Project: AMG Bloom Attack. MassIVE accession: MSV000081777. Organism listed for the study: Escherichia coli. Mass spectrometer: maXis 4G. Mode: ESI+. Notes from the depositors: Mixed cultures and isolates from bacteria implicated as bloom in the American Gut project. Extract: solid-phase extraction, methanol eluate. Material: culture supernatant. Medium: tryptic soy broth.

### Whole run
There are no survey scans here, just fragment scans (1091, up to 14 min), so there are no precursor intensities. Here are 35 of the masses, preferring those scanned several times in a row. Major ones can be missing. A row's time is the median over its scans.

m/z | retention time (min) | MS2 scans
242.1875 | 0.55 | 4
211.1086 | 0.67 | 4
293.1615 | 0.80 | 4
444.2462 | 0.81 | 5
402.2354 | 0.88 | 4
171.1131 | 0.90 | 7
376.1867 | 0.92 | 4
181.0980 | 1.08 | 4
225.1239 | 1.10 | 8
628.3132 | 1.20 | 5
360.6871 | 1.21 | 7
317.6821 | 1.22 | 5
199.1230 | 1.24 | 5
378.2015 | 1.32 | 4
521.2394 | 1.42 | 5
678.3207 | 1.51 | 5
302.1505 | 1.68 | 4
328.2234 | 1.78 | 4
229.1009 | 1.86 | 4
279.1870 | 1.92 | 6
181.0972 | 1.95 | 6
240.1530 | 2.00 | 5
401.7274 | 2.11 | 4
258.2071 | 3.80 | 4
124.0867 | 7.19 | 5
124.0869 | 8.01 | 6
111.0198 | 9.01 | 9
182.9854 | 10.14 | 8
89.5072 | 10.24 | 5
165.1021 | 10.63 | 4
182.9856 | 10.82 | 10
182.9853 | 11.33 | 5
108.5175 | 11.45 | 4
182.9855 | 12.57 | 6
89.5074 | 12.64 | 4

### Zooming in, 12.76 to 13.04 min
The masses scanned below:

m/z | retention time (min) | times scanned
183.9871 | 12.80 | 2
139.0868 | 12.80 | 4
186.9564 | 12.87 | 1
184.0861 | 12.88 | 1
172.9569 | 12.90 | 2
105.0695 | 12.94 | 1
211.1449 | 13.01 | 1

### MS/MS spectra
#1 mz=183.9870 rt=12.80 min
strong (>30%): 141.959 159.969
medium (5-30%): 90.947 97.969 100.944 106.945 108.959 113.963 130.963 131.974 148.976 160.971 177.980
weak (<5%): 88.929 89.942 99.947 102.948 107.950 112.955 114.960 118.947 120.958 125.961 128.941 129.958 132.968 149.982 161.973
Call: Likely inorganic or metal-containing ion. Estimated probability 0.80.

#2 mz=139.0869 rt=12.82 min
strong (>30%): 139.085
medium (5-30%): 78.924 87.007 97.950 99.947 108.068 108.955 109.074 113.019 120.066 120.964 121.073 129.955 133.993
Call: Ion formula probably C7H11N2O+.

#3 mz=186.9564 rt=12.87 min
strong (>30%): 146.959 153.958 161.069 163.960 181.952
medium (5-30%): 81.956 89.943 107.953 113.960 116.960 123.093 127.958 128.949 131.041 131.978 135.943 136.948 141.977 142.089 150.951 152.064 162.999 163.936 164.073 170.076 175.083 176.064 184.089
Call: Likely inorganic or metal-containing ion. A better scan would help confirm this. Estimated probability 0.78.

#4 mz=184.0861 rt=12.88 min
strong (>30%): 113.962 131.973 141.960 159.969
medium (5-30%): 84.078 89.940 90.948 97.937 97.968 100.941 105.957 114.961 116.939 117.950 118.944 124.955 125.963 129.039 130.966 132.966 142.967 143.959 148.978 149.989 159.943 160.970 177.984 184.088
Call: Likely inorganic or metal-containing ion. Estimated probability 0.80.

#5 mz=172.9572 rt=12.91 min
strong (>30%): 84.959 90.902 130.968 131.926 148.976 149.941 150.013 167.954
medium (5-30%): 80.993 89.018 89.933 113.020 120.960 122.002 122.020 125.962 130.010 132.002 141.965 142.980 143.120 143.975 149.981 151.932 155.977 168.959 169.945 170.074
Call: Likely inorganic or metal-containing ion. Estimated probability 0.80.

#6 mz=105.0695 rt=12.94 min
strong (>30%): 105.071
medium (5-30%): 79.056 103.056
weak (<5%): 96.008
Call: Ion formula probably C8H9+.

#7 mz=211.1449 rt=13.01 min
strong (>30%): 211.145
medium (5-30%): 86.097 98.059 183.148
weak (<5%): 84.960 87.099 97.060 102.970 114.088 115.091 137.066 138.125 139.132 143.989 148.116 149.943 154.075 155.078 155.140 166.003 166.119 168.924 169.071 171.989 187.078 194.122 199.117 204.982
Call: [M+H]+ of C11H18N2O2; a weak lead is Cyclo(proline-leucine), CC(C)CC1NC(=O)C2CCCN2C1=O or something close to it.

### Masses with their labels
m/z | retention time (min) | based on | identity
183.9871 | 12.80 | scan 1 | probably an inorganic or metal-containing ion
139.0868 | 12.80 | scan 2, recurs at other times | tentatively C7H11N2O+ (perhaps background, or a peak's tail)
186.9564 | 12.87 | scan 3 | probably an inorganic or metal-containing ion
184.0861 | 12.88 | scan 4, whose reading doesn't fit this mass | unlabelled
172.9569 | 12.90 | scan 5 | probably an inorganic or metal-containing ion
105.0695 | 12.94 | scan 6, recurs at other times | tentatively C8H9+ (perhaps background, or a peak's tail)
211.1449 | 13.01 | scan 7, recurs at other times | tentatively Cyclo(proline-leucine) or an isomer, C11H18N2O2 [M+H]+ (perhaps background, or a peak's tail)